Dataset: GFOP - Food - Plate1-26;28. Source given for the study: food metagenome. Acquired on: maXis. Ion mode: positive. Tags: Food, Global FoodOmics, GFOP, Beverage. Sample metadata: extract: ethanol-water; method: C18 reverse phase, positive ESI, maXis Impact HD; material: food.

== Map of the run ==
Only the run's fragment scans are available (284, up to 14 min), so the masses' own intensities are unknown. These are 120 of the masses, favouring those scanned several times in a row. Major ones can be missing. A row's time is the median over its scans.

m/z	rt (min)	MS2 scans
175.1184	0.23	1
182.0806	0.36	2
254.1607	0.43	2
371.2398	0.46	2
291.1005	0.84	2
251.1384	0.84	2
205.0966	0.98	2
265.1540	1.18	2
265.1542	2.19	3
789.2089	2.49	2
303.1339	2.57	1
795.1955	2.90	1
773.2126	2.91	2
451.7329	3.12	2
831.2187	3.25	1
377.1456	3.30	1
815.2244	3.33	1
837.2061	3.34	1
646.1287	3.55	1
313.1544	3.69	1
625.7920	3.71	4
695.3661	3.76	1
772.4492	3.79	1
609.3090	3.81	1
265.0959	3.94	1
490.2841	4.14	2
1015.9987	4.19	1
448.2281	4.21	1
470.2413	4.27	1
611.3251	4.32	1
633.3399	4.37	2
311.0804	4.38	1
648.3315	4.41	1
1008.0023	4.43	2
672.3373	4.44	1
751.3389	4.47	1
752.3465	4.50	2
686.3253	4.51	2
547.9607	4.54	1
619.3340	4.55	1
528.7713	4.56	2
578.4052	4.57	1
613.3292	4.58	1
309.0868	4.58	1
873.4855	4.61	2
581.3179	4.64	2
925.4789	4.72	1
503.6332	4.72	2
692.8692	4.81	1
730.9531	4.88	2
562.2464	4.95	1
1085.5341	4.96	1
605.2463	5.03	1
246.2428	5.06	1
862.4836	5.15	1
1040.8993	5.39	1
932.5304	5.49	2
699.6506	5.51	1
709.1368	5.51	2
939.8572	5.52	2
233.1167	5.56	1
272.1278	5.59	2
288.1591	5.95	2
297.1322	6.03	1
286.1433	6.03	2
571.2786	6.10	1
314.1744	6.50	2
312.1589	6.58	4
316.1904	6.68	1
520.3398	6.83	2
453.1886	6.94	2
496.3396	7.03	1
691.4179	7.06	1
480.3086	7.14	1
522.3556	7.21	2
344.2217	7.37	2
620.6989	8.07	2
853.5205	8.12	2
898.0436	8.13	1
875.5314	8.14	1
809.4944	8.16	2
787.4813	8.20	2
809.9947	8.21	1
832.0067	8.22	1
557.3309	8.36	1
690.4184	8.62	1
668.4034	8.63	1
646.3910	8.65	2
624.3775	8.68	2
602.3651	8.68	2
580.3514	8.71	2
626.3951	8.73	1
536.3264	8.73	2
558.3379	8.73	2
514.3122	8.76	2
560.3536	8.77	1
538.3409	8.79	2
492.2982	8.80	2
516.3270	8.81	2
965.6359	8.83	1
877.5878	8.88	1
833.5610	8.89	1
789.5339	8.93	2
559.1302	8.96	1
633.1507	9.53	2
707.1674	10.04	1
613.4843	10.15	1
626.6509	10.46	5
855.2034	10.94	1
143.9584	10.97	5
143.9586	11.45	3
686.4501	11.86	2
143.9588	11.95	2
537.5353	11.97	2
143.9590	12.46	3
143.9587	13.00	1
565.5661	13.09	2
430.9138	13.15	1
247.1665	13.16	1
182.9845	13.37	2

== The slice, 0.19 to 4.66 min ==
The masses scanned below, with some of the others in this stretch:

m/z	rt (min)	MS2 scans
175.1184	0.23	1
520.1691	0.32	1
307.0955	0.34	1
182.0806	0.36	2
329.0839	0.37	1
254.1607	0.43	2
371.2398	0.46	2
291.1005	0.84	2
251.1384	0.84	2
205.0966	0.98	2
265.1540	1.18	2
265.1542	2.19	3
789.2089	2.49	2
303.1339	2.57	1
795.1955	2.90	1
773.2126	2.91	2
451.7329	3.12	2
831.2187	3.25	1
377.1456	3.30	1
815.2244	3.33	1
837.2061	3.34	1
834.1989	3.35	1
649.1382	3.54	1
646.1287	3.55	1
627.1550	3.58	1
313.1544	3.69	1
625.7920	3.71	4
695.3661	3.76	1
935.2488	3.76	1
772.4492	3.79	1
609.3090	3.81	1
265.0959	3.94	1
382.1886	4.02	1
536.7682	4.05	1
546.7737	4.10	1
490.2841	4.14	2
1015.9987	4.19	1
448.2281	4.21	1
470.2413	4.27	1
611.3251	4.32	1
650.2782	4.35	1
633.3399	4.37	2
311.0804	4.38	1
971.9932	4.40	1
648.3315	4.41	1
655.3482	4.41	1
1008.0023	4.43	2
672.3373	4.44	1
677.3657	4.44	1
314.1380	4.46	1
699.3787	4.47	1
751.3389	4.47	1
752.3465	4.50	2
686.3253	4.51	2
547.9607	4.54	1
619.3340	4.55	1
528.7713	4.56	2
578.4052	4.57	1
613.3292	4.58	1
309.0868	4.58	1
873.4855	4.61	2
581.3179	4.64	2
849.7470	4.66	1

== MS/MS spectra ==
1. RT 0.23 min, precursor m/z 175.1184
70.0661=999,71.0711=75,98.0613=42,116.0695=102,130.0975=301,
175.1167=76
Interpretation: Likely Arginine, NC(N)=NCCCC(N)C(=O)O (C6H14N4O2, [M+H]+).

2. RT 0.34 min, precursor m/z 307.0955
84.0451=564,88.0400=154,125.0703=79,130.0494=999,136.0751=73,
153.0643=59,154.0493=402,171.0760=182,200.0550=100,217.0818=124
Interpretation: The ion is C11H19N2O6S+. (p = 0.99). Likely class: Carboxylic acids and derivatives.
Peak formulas, by exact mass:
  217.0818: C8H13N2O5+ (loss of C3H6OS)
  200.0550: C8H10NO5+
  171.0760: C7H11N2O3+
  154.0493: C7H8NO3+
  136.0751: C8H10NO+
  130.0494: C5H8NO3+
  125.0703: C6H9N2O+
  88.0400: C3H6NO2+
  84.0451: C4H6NO+
Structure candidates for C11H18N2O6S [M+H]+, most likely first:
  Glutamyl-S-(C3H5)-Cysteine sulfoxide, CC=C[S+]([O-])CC(NC(=O)CCC(N)C(=O)O)C(=O)O, p=0.26
  other, p=0.74

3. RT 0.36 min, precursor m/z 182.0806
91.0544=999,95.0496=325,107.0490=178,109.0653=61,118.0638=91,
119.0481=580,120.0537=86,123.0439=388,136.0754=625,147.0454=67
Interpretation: Tyrosine, C9H11NO3, [M+H]+, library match (level 2). SMILES NC(Cc1ccc(O)cc1)C(=O)O.
Peak formulas, by exact mass:
  136.0754: C8H10NO+ tyrosine immonium
  123.0439: C7H7O2+ (loss of C2H5NO)
  119.0481: C8H7O+ (loss of CH5NO2)
  109.0653: C7H9O+ from *Cc1ccc(O)cc1
  107.0490: C7H7O+ hydroxybenzyl
  95.0496: C6H7O+ from *c1ccc(O)cc1
  91.0544: C7H7+ benzyl/tropylium

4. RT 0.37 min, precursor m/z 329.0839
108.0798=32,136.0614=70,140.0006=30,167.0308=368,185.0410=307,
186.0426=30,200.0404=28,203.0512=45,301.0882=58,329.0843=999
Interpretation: C12H18NaO9+; most likely C12H18O9 as [M+Na]+. No structure assigned. (p = 0.91).
Peak formulas, by exact mass:
  329.0843: C12H18NaO9+ (precursor)
  301.0882: C11H18NaO8+ (loss of CO)
  203.0512: C6H12NaO6+
  185.0410: C6H10NaO5+
  167.0308: C6H8NaO4+
Structure candidates for C12H18O9 [M+Na]+, most likely first:
  CC1OC(CO)=C(OC2OC(CO)C(O)C(O)C2O)C1=O, p=0.06
  Penicitriketo, CC(=O)C1(O)C=C(OC2OC(CO)C(O)C(O)C2O)CO1, p=0.04
  CC1=C(OC2OC(CO)C(O)C(O)C2O)C(=O)C(O)CO1 (in silico), p=0.03
  other, p=0.87

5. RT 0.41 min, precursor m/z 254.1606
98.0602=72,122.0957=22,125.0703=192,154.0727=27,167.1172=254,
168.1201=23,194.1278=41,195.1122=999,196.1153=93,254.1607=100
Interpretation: The ion is C11H20N5O2+. (p = 1.00). Likely class: Carboxylic acids and derivatives.
Peak formulas, by exact mass:
  254.1607: C11H20N5O2+ (precursor)
  195.1122: C10H15N2O2+ (loss of CH5N3)
  194.1278: C10H16N3O+ (loss of CH4N2O)
  167.1172: C9H15N2O+ (loss of C2H5N3O)
  125.0703: C6H9N2O+
  98.0602: C5H8NO+

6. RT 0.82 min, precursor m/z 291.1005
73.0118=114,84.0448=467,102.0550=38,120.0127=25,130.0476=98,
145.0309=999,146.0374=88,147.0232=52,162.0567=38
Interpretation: Formula C11H18N2O5S, ion [M+H]+. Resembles Glutamyl-S-allylcysteine (C=CCSCC(NC(=O)CCC(N)C(=O)O)C(=O)O) but not peak for peak; possibly an isomer. Compound class: Carboxylic acids and derivatives.
Peak formulas, by exact mass:
  145.0309: C6H9O2S+
  84.0448: C4H6NO+

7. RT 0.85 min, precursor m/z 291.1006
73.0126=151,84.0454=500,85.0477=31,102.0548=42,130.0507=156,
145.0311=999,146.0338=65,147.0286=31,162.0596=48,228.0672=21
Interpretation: C11H19N2O5S+; most likely C11H18N2O5S as [M+H]+. No structure assigned. This scan alone may not settle the call. (p = 0.78).
Peak formulas, by exact mass:
  145.0311: C6H9O2S+
  102.0548: C4H8NO2+
Structure candidates for C11H18N2O5S [M+H]+, most likely first:
  CC=CSCC(NC(=O)CCC(N)C(=O)O)C(=O)O, p=0.46
  other, p=0.54

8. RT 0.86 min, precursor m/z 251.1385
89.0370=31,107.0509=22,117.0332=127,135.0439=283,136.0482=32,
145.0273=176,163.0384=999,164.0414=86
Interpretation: Likely Caffeoyl putrescin, NCCCCNC(=O)C=Cc1ccc(O)c(O)c1 (C13H18N2O3, [M+H]+). (p = 0.88).
Peak formulas, by exact mass:
  163.0384: C9H7O3+ caffeoyl acylium
  135.0439: C8H7O2+ from *C=Cc1ccc(O)c(O)c1
  117.0332: C8H5O+
Structure candidates for C13H18N2O3 [M+H]+, most likely first:
  Caffeoyl putrescin, NCCCCNC(=O)C=Cc1ccc(O)c(O)c1, p=0.88
  other, p=0.12

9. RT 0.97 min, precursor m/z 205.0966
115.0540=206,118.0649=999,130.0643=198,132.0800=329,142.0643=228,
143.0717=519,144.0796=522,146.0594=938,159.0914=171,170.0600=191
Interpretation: Putatively Tryptophan (C11H12N2O2, [M+H]+): NC(Cc1c[nH]c2ccccc12)C(=O)O.
Peak formulas, by exact mass:
  170.0600: C11H8NO+ (loss of H2O + NH3)
  159.0914: C10H11N2+ tryptophan immonium
  146.0594: C9H8NO+ (loss of C2H5NO)
  144.0796: C10H10N+ (loss of CH3NO2)
  142.0643: C10H8N+ (loss of CH5NO2)
  132.0800: C9H10N+ from *Cc1c[nH]c2ccccc12
  130.0643: C9H8N+ indolylmethyl (quinolinium)
  118.0649: C8H8N+ from *c1c[nH]c2ccccc12
  115.0540: C9H7+ (loss of C2H6N2O2)

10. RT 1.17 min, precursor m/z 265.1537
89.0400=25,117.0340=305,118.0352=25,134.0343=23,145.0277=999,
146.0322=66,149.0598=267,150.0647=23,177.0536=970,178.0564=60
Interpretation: [M+H]+ of Feruloylputrescine (C14H20N2O3); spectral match. c1(C=CC(=O)NCCCCN)ccc(O)c(OC)c1.
Peak formulas, by exact mass:
  177.0536: C10H9O3+ feruloyl acylium
  149.0598: C9H9O2+ from *C=Cc1ccc(O)c(OC)c1
  145.0277: C9H5O2+
  117.0340: C8H5O+

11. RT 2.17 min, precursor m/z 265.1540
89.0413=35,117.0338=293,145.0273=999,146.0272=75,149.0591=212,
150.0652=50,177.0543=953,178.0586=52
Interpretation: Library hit: Feruloylputrescine; C14H20N2O3; [M+H]+; COc1cc(C=CC(=O)NCCCCN)ccc1O. Compound class: Cinnamic acids and derivatives.
Peak formulas, by exact mass:
  177.0543: C10H9O3+ feruloyl acylium
  149.0591: C9H9O2+ from *C=Cc1ccc(O)c(OC)c1
  145.0273: C9H5O2+
  117.0338: C8H5O+

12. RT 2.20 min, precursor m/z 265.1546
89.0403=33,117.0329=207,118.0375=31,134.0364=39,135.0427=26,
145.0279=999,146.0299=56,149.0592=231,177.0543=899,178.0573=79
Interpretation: C14H20N2O3, seen as [M+H]+. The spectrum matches Feruloylputrescine, COc1cc(C=CC(=O)NCCCCN)ccc1O (MSI level 2). (Cinnamic acids and derivatives).
Peak formulas, by exact mass:
  177.0543: C10H9O3+ feruloyl acylium
  149.0592: C9H9O2+ from *C=Cc1ccc(O)c(OC)c1
  145.0279: C9H5O2+
  117.0329: C8H5O+

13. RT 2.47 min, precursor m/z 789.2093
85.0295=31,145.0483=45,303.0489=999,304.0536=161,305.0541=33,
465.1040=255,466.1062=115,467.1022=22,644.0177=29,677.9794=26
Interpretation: The ion is C33H41O22+. (p = 0.99).
Peak formulas, by exact mass:
  465.1040: C21H21O12+
  303.0489: C15H11O7+
  145.0483: C6H9O4+

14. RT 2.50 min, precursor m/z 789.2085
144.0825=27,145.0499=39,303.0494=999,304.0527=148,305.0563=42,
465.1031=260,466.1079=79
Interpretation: The ion is C33H41O22+. (p = 0.99). Likely class: Flavonoids.
Peak formulas, by exact mass:
  465.1031: C21H21O12+
  303.0494: C15H11O7+

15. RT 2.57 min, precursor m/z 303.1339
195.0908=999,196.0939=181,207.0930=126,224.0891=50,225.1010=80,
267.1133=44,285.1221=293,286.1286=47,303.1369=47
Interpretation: [M+H]+ of C16H18N2O4; best candidate, uncertain: Aspergillspin B, OCC(O)C(O)CC(O)c1nccc2c1[nH]c1ccccc12. (p = 0.63). Likely class: Harmala alkaloids.
Peak formulas, by exact mass:
  303.1369: C16H19N2O4+ (precursor)
  285.1221: C16H17N2O3+ (loss of H2O)
  267.1133: C16H15N2O2+ (loss of 2 H2O)
  225.1010: C14H13N2O+ (loss of C2H6O3)
  195.0908: C13H11N2+
Structure candidates for C16H18N2O4 [M+H]+, most likely first:
  Aspergillspin B, OCC(O)C(O)CC(O)c1nccc2c1[nH]c1ccccc12, p=0.63
  other, p=0.37

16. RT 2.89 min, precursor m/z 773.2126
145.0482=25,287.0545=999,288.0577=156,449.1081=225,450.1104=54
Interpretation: The ion is C33H41O21+. (p = 1.00). Likely class: Flavonoids.
Peak formulas, by exact mass:
  449.1081: C21H21O11+
  287.0545: C15H11O6+

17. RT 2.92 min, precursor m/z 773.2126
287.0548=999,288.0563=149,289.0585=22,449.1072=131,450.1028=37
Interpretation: The ion is C33H41O21+. (p = 1.00). Likely class: Flavonoids.
Peak formulas, by exact mass:
  449.1072: C21H21O11+
  287.0548: C15H11O6+

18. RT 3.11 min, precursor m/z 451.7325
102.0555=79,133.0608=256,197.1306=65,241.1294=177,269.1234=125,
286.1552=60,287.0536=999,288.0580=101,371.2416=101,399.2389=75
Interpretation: By mass alone: 102.0555 C4H8NO2+.

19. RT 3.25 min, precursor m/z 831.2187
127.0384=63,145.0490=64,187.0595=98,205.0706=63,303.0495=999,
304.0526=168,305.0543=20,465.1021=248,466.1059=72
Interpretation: C35H43O23+; most likely C35H42O23 as [M+H]+. No structure assigned. (p = 0.97). Likely class: Flavonoids.
Peak formulas, by exact mass:
  465.1021: C21H21O12+
  303.0495: C15H11O7+
  205.0706: C8H13O6+
  187.0595: C8H11O5+
  145.0490: C6H9O4+
  127.0384: C6H7O3+
Structure candidates for C35H42O23 [M+H]+, most likely first:
  CC(=O)OCC1OC(OC2C(Oc3c(-c4ccc(O)c(O)c4)oc4cc(OC5OC(CO)C(O)C(O)C5O)cc(O)c4c3=O)OC(CO)C(O)C2O)C(O)C(O)C1O (in silico), p=0.12
  CC(=O)OCC1OC(OC2C(Oc3cc(O)c4c(=O)c(OC5OC(CO)C(O)C(O)C5O)c(-c5ccc(O)c(O)c5)oc4c3)OC(CO)C(O)C2O)C(O)C(O)C1O (in silico), p=0.03
  other, p=0.85

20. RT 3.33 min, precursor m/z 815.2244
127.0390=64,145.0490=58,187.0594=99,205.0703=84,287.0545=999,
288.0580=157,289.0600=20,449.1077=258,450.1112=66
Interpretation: C35H43O22+; most likely C35H42O22 as [M+H]+. No structure assigned. (p = 0.92). Likely class: Flavonoids.
Peak formulas, by exact mass:
  449.1077: C21H21O11+
  287.0545: C15H11O6+
  205.0703: C8H13O6+
  187.0594: C8H11O5+
  145.0490: C6H9O4+
  127.0390: C6H7O3+
Structure candidates for C35H42O22 [M+H]+, most likely first:
  CC(=O)OCC1OC(OC2C(Oc3c(-c4ccc(O)cc4)oc4cc(OC5OC(CO)C(O)C(O)C5O)cc(O)c4c3=O)OC(CO)C(O)C2O)C(O)C(O)C1O, p=0.09
  CC(=O)OCC1OC(Oc2c(-c3ccc(O)cc3)oc3cc(OC4OC(CO)C(O)C(O)C4O)cc(O)c3c2=O)C(OC2OC(CO)C(O)C(O)C2O)C(O)C1O, p=0.05
  other, p=0.86

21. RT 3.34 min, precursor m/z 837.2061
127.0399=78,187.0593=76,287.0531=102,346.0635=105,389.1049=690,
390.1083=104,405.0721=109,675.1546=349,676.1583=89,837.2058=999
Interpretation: Elutes with scan 20, and the two masses fit one molecule, C35H42O22, as [M+H]+ there and [M+Na]+ here. [M+Na]+ of C35H42O22; a weak lead is CC(=O)OCC1OC(OC2C(Oc3c(-c4ccc(O)cc4)oc4cc(OC5OC(CO)C(O)C(O)C5O)cc(O)c4c3=O)OC(CO)C(O)C2O)C(O)C(O)C1O or something close to it. (p = 0.51). Likely class: Flavonoids.
Peak formulas, by exact mass:
  837.2058: C35H42NaO22+ (precursor)
  187.0593: C8H11O5+
Structure candidates for C35H42O22 [M+Na]+, most likely first:
  CC(=O)OCC1OC(OC2C(Oc3c(-c4ccc(O)cc4)oc4cc(OC5OC(CO)C(O)C(O)C5O)cc(O)c4c3=O)OC(CO)C(O)C2O)C(O)C(O)C1O, p=0.10
  CC(=O)OCC1OC(Oc2c(-c3ccc(O)cc3)oc3cc(OC4OC(CO)C(O)C(O)C4O)cc(O)c3c2=O)C(OC2OC(CO)C(O)C(O)C2O)C(O)C1O, p=0.09
  other, p=0.81

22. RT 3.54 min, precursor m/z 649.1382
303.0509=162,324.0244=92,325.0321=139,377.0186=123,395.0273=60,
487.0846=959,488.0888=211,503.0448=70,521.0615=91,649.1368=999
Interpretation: [M+Na]+ of C27H30O17; a weak lead is q-Gal-glu, O=c1c(OC2OC(CO)C(O)C(O)C2O)c(-c2ccc(O)c(O)c2)oc2cc(OC3OC(CO)C(O)C(O)C3O)cc(O)c12 or something close to it. (p = 0.52).
Peak formulas, by exact mass:
  649.1368: C27H30NaO17+ (precursor)
  503.0448: C20H16NaO14+
  487.0846: C21H20NaO12+
  325.0321: C15H10NaO7+
  303.0509: C15H11O7+
Structure candidates for C27H30O17 [M+Na]+, most likely first:
  q-Gal-glu, O=c1c(OC2OC(CO)C(O)C(O)C2O)c(-c2ccc(O)c(O)c2)oc2cc(OC3OC(CO)C(O)C(O)C3O)cc(O)c12, p=0.10
  other, p=0.90

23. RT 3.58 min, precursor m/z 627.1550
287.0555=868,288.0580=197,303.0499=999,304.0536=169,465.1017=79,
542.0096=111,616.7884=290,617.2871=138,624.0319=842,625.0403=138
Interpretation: Appears at about the same time as scan 22, and the two masses fit one molecule, C27H30O17, as [M+Na]+ there and [M+H]+ here. The ion is then C27H31O17+.

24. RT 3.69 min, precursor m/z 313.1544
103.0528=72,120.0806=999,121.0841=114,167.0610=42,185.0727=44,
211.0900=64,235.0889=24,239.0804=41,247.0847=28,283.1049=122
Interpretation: [M+H]+ of C18H20N2O3: Phe-Phe, NC(Cc1ccccc1)C(=O)NC(Cc1ccccc1)C(=O)O, or an isomer much like it. (p = 0.91). Likely class: Carboxylic acids and derivatives.
Peak formulas, by exact mass:
  239.0804: C14H11N2O2+ (loss of C4H10O)
  167.0610: C11H7N2+
  120.0806: C8H10N+

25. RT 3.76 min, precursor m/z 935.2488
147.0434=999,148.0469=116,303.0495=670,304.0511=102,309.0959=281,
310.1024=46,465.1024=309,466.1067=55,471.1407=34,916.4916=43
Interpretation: C42H47O24+; most likely C42H46O24 as [M+H]+. No structure assigned. (p = 0.90). Likely class: Flavonoids.
Peak formulas, by exact mass:
  465.1024: C21H21O12+
  309.0959: C15H17O7+
  303.0495: C15H11O7+
  147.0434: C9H7O2+
Structure candidates for C42H46O24 [M+H]+, most likely first:
  O=C(C=Cc1ccc(O)cc1)OCC1OC(OC2C(Oc3c(-c4ccc(O)c(O)c4)oc4cc(OC5OC(CO)C(O)C(O)C5O)cc(O)c4c3=O)OC(CO)C(O)C2O)C(O)C(O)C1O (in silico), p=0.14
  O=C(C=Cc1ccc(O)cc1)OCC1OC(OC2C(OC3C(Oc4c(-c5ccc(O)c(O)c5)oc5cc(O)cc(O)c5c4=O)OC(CO)C(O)C3O)OC(CO)C(O)C2O)C(O)C(O)C1O, p=0.03
  other, p=0.83

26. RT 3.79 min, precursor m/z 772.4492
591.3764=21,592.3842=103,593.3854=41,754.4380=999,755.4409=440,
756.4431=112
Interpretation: C39H66NO14+; most likely C39H65NO14 as [M+H]+. No structure assigned. (p = 0.77).
Peak formulas, by exact mass:
  754.4380: C39H64NO13+ (loss of H2O)
  592.3842: C33H54NO8+

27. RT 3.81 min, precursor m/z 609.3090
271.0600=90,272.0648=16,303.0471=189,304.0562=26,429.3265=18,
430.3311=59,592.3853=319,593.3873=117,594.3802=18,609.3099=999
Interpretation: The ion is C26H50NaO14+. Another ion of the same compound would help confirm this.

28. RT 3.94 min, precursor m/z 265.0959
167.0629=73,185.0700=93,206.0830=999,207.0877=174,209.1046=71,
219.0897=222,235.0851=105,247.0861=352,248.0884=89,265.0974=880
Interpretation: Likely Perlolyrine, OCc1ccc(-c2nccc3c2[nH]c2ccccc23)o1 (C16H12N2O2, [M+H]+). (p = 0.74).
Peak formulas, by exact mass:
  265.0974: C16H13N2O2+ (precursor)
  247.0861: C16H11N2O+ (loss of H2O)
  235.0851: C15H11N2O+ (loss of CH2O)
  206.0830: C14H10N2+•
  185.0700: C11H9N2O+ (loss of C5H4O)
Structure candidates for C16H12N2O2 [M+H]+, most likely first:
  Perlolyrine, OCc1ccc(-c2nccc3c2[nH]c2ccccc23)o1, p=0.74
  other, p=0.26

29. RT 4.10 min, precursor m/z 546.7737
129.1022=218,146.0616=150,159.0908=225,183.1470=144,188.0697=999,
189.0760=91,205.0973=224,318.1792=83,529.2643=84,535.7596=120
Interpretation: By mass alone: 159.0908 C10H11N2+. Commonly read as 159.0908 (tryptophan immonium), though other structures fit.

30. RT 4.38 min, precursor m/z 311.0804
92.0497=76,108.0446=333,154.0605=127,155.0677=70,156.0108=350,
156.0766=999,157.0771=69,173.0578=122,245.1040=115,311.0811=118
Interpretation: Likely Sulfadimethoxine, COc1cc(NS(=O)(=O)c2ccc(N)cc2)nc(OC)n1 (C12H14N4O4S, [M+H]+). (p = 0.79). Likely class: Benzene and substituted derivatives.
Peak formulas, by exact mass:
  311.0811: C12H15N4O4S+ (precursor)
  245.1040: C12H13N4O2+ (loss of H2O2S)
  173.0578: C9H7N3O+•
  156.0766: C6H10N3O2+ from *Nc1cc(OC)nc(OC)n1
  156.0108: C6H6NO2S+ from *S(=O)(=O)c1ccc(N)cc1
  154.0605: C6H8N3O2+ from *Nc1cc(OC)nc(OC)n1
  108.0446: C6H6NO+
  92.0497: C6H6N+ from *c1ccc(N)cc1
Structure candidates for C12H14N4O4S [M+H]+, most likely first:
  Sulfadimethoxine, COc1cc(NS(=O)(=O)c2ccc(N)cc2)nc(OC)n1, p=0.79
  sulphamoprine, COc1cc(OC)nc(NS(=O)(=O)c2ccc(N)cc2)n1, p=0.09
  Sulfadoxine, COc1ncnc(NS(=O)(=O)c2ccc(N)cc2)c1OC, p=0.05
  other, p=0.07

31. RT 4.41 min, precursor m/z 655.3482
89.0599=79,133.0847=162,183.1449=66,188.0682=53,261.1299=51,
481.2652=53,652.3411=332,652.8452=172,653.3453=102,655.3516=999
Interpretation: By mass alone: 89.0599 C4H9O2+. Commonly read as 89.0599 (polyethylene glycol unit), though other structures fit.

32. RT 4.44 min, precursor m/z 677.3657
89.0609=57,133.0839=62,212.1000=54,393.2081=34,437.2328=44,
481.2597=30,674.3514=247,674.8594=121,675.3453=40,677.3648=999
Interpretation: Ion formula probably C33H53N6O7S+. This scan alone may not settle the call.

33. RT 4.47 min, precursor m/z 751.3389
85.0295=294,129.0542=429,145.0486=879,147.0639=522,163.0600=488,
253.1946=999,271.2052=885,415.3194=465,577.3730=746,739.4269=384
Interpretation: Tentative formulas, best first: C34H55O18+ 0.58. The first would be C34H54O18 as [M+H]+. If C34H55O18+: peaks explained: 415.3194 C27H43O3+, 271.2052 C19H27O+, 253.1946 C19H25+, 163.0600 C6H11O5+, 147.0639 C6H11O4+, 145.0486 C6H9O4+, 129.0542 C6H9O3+.

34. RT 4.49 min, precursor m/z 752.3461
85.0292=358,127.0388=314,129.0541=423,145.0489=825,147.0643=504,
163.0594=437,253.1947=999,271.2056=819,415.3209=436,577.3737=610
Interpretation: By mass alone: 85.0292 C4H5O2+.

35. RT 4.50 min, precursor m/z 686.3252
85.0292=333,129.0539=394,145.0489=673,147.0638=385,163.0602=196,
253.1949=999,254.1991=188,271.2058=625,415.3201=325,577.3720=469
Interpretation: By mass alone: 85.0292 C4H5O2+.

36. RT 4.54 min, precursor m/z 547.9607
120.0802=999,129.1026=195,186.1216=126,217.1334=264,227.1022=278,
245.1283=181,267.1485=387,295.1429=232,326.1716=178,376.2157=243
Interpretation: By mass alone: 129.1026 C6H13N2O+, 120.0802 C8H10N+. Commonly read as 120.0802 (phenylalanine immonium), though other structures fit.

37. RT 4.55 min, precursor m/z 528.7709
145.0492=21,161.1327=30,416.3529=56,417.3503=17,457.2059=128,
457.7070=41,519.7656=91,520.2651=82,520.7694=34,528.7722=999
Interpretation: By mass alone: 161.1327 C12H17+.

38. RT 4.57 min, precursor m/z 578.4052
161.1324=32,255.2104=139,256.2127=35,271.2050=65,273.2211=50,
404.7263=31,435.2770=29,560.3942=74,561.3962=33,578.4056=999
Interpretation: [M+H]+ of C33H55NO7; a weak lead is CC1CCC2(NC1)OC1CC3C4CCC5CC(OC6OC(CO)C(O)C(O)C6O)CCC5(C)C4CCC3(C)C1C2C or something close to it. (p = 0.50). Likely class: Steroids and steroid derivatives.
Peak formulas, by exact mass:
  578.4056: C33H56NO7+ (precursor)
  560.3942: C33H54NO6+ (loss of H2O)
  273.2211: C19H29O+
  271.2050: C19H27O+
  255.2104: C19H27+
  161.1324: C12H17+
Structure candidates for C33H55NO7 [M+H]+, most likely first:
  CC1CCC2(NC1)OC1CC3C4CCC5CC(OC6OC(CO)C(O)C(O)C6O)CCC5(C)C4CCC3(C)C1C2C, p=0.40
  Capsicastrine, CC1CCC(C(C)C2C(O)CC3C4CC=C5CC(OC6OC(CO)C(O)C(O)C6O)CCC5(C)C4CCC32C)NC1, p=0.09
  other, p=0.51

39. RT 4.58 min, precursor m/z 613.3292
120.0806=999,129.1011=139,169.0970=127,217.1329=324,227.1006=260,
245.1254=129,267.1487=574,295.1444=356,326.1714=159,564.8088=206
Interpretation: By mass alone: 120.0806 C8H10N+. Commonly read as 120.0806 (phenylalanine immonium), though other structures fit.

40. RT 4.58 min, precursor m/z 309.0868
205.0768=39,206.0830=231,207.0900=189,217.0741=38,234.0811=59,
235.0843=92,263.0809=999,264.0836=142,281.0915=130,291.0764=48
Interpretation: Likely Flazin, O=C(O)c1cc2c([nH]c3ccccc32)c(-c2ccc(CO)o2)n1 (C17H12N2O4, [M+H]+). (p = 0.81).
Peak formulas, by exact mass:
  291.0764: C17H11N2O3+ (loss of H2O)
  281.0915: C16H13N2O3+ (loss of CO)
  263.0809: C16H11N2O2+ (loss of CH2O2)
  206.0830: C14H10N2+•
Structure candidates for C17H12N2O4 [M+H]+, most likely first:
  Flazin, O=C(O)c1cc2c([nH]c3ccccc32)c(-c2ccc(CO)o2)n1, p=0.81
  other, p=0.19

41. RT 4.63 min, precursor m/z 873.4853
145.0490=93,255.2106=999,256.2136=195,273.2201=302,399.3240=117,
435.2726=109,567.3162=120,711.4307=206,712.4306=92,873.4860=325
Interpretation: C44H73O17+; most likely C44H72O17 as [M+H]+. No structure assigned. (p = 0.85).
Peak formulas, by exact mass:
  873.4860: C44H73O17+ (precursor)
  711.4307: C38H63O12+
  567.3162: C30H47O10+
  435.2726: C25H39O6+
  399.3240: C27H43O2+
  273.2201: C19H29O+
  255.2106: C19H27+
  145.0490: C6H9O4+
Structure candidates for C44H72O17 [M+H]+, most likely first:
  CC1=C(CCC(C)COC2OC(CO)C(O)C(O)C2O)OC2CC3C4CCC5CC(OC6OC(COC7OCC(O)C(O)C7O)C(O)C(O)C6O)CCC5(C)C4CCC3(C)C12, p=0.11
  CC1CCC2(OC1)OC1CC3C4CCC5CC(OC6OC(COC7OCC(O)C(O)C7O)C(OC7OC(CO)C(O)C(O)C7O)C(O)C6O)CCC5(C)C4CCC3(C)C1C2C, p=0.05
  Capsicoside C2, CC1CCC2(OC1)OC1CC3C4CCC5CC(OC6OC(CO)C(OC7OC(CO)C(O)C(OC8OCC(O)C(O)C8O)C7O)C(O)C6O)CCC5(C)C4CCC3(C)C1C2C, p=0.03
  CC1CCC2(OC1)OC1CC3C4CCC5CC(OC6OC(CO)C(O)C(OC7OCC(O)C(O)C7O)C6OC6OC(CO)C(O)C(O)C6O)CCC5(C)C4CCC3(C)C1C2C, p=0.03
  other, p=0.78

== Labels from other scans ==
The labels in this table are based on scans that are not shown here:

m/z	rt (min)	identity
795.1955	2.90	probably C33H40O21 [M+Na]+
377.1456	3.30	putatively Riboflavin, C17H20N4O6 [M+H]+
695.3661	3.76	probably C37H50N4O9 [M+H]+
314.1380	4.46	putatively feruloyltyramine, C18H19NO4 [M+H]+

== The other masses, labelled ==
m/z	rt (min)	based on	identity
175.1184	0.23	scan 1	likely Arginine, C6H14N4O2 [M+H]+
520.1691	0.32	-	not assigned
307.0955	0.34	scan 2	C11H19N2O6S+
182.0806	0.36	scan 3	putatively Tyrosine, C9H11NO3 [M+H]+
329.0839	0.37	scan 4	probably C12H18O9 [M+Na]+
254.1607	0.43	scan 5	C11H20N5O2+
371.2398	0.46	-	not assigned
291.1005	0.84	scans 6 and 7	tentatively Glutamyl-S-allylcysteine or an isomer, C11H18N2O5S [M+H]+
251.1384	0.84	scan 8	likely Caffeoyl putrescin, C13H18N2O3 [M+H]+
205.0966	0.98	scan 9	putatively Tryptophan, C11H12N2O2 [M+H]+
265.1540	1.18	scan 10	putatively Feruloylputrescine, C14H20N2O3 [M+H]+
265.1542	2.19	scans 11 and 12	putatively Feruloylputrescine, C14H20N2O3 [M+H]+
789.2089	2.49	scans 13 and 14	C33H41O22+
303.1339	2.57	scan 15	tentatively Aspergillspin B, C16H18N2O4 [M+H]+
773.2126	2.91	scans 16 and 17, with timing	probably [M+H]+ of the molecule that gives 795.1955 (C33H40O21)
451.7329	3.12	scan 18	not assigned
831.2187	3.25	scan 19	probably C35H42O23 [M+H]+
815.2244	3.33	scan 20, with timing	probably [M+H]+ of the molecule that gives 837.2061 (C35H42O22)
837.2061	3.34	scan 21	tentatively CC(=O)OCC1OC(OC2C(Oc3c(-c4ccc(O)cc4)oc4cc(OC5OC(CO)C(O)C(O)C5O)cc(O)c4c3=O)OC(CO)C(O)C2O)C(O)C(O)C1O or an isomer, C35H42O22 [M+Na]+
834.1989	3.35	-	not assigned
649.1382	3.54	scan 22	tentatively q-Gal-glu or an isomer, C27H30O17 [M+Na]+
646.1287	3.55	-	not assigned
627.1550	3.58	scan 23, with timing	probably [M+H]+ of the molecule that gives 649.1382 (tentatively q-Gal-glu or an isomer)
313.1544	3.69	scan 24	Phe-Phe or an isomer, C18H20N2O3 [M+H]+
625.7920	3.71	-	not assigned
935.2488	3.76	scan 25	probably C42H46O24 [M+H]+
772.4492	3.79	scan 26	probably C39H65NO14 [M+H]+
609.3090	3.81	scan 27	probably C26H50NaO14+
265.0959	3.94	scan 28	likely Perlolyrine, C16H12N2O2 [M+H]+
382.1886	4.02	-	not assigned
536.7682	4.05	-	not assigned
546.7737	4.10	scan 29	not assigned
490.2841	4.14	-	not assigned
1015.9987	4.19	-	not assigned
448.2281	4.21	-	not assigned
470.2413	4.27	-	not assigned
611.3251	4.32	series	probably a PEG-type polymer or detergent, one of a series with steps of C2H4O
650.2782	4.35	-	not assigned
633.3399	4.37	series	probably a PEG-type polymer or detergent, one of a series with steps of C2H4O
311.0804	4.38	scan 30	likely Sulfadimethoxine, C12H14N4O4S [M+H]+, often an added standard
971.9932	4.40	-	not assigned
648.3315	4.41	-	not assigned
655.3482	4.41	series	probably a PEG-type polymer or detergent, one of a series with steps of C2H4O
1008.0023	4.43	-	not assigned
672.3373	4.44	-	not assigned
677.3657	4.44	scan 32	tentatively C33H53N6O7S+
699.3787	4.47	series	probably a PEG-type polymer or detergent, one of a series with steps of C2H4O
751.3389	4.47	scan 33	not assigned
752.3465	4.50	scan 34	not assigned
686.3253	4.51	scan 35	not assigned
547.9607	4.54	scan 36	not assigned
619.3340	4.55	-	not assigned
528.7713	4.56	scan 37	not assigned
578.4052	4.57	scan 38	tentatively CC1CCC2(NC1)OC1CC3C4CCC5CC(OC6OC(CO)C(O)C(O)C6O)CCC5(C)C4CCC3(C)C1C2C or an isomer, C33H55NO7 [M+H]+
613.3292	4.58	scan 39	not assigned
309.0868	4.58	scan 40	likely Flazin, C17H12N2O4 [M+H]+
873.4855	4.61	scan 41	probably C44H72O17 [M+H]+
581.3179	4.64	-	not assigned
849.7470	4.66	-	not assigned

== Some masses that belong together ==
- At 2.90 min, 2 masses probably come from one molecule, C33H40O21: 795.1955 [M+Na]+ and 773.2126 [M+H]+.
- At 3.34 min, 2 masses probably come from one molecule, tentatively CC(=O)OCC1OC(OC2C(Oc3c(-c4ccc(O)cc4)oc4cc(OC5OC(CO)C(O)C(O)C5O)cc(O)c4c3=O)OC(CO)C(O)C2O)C(O)C(O)C1O or an isomer (C35H42O22): 837.2061 [M+Na]+ and 815.2244 [M+H]+.
- At 3.54 min, 2 masses probably come from one molecule, tentatively q-Gal-glu or an isomer (C27H30O17): 649.1382 [M+Na]+ and 627.1550 [M+H]+.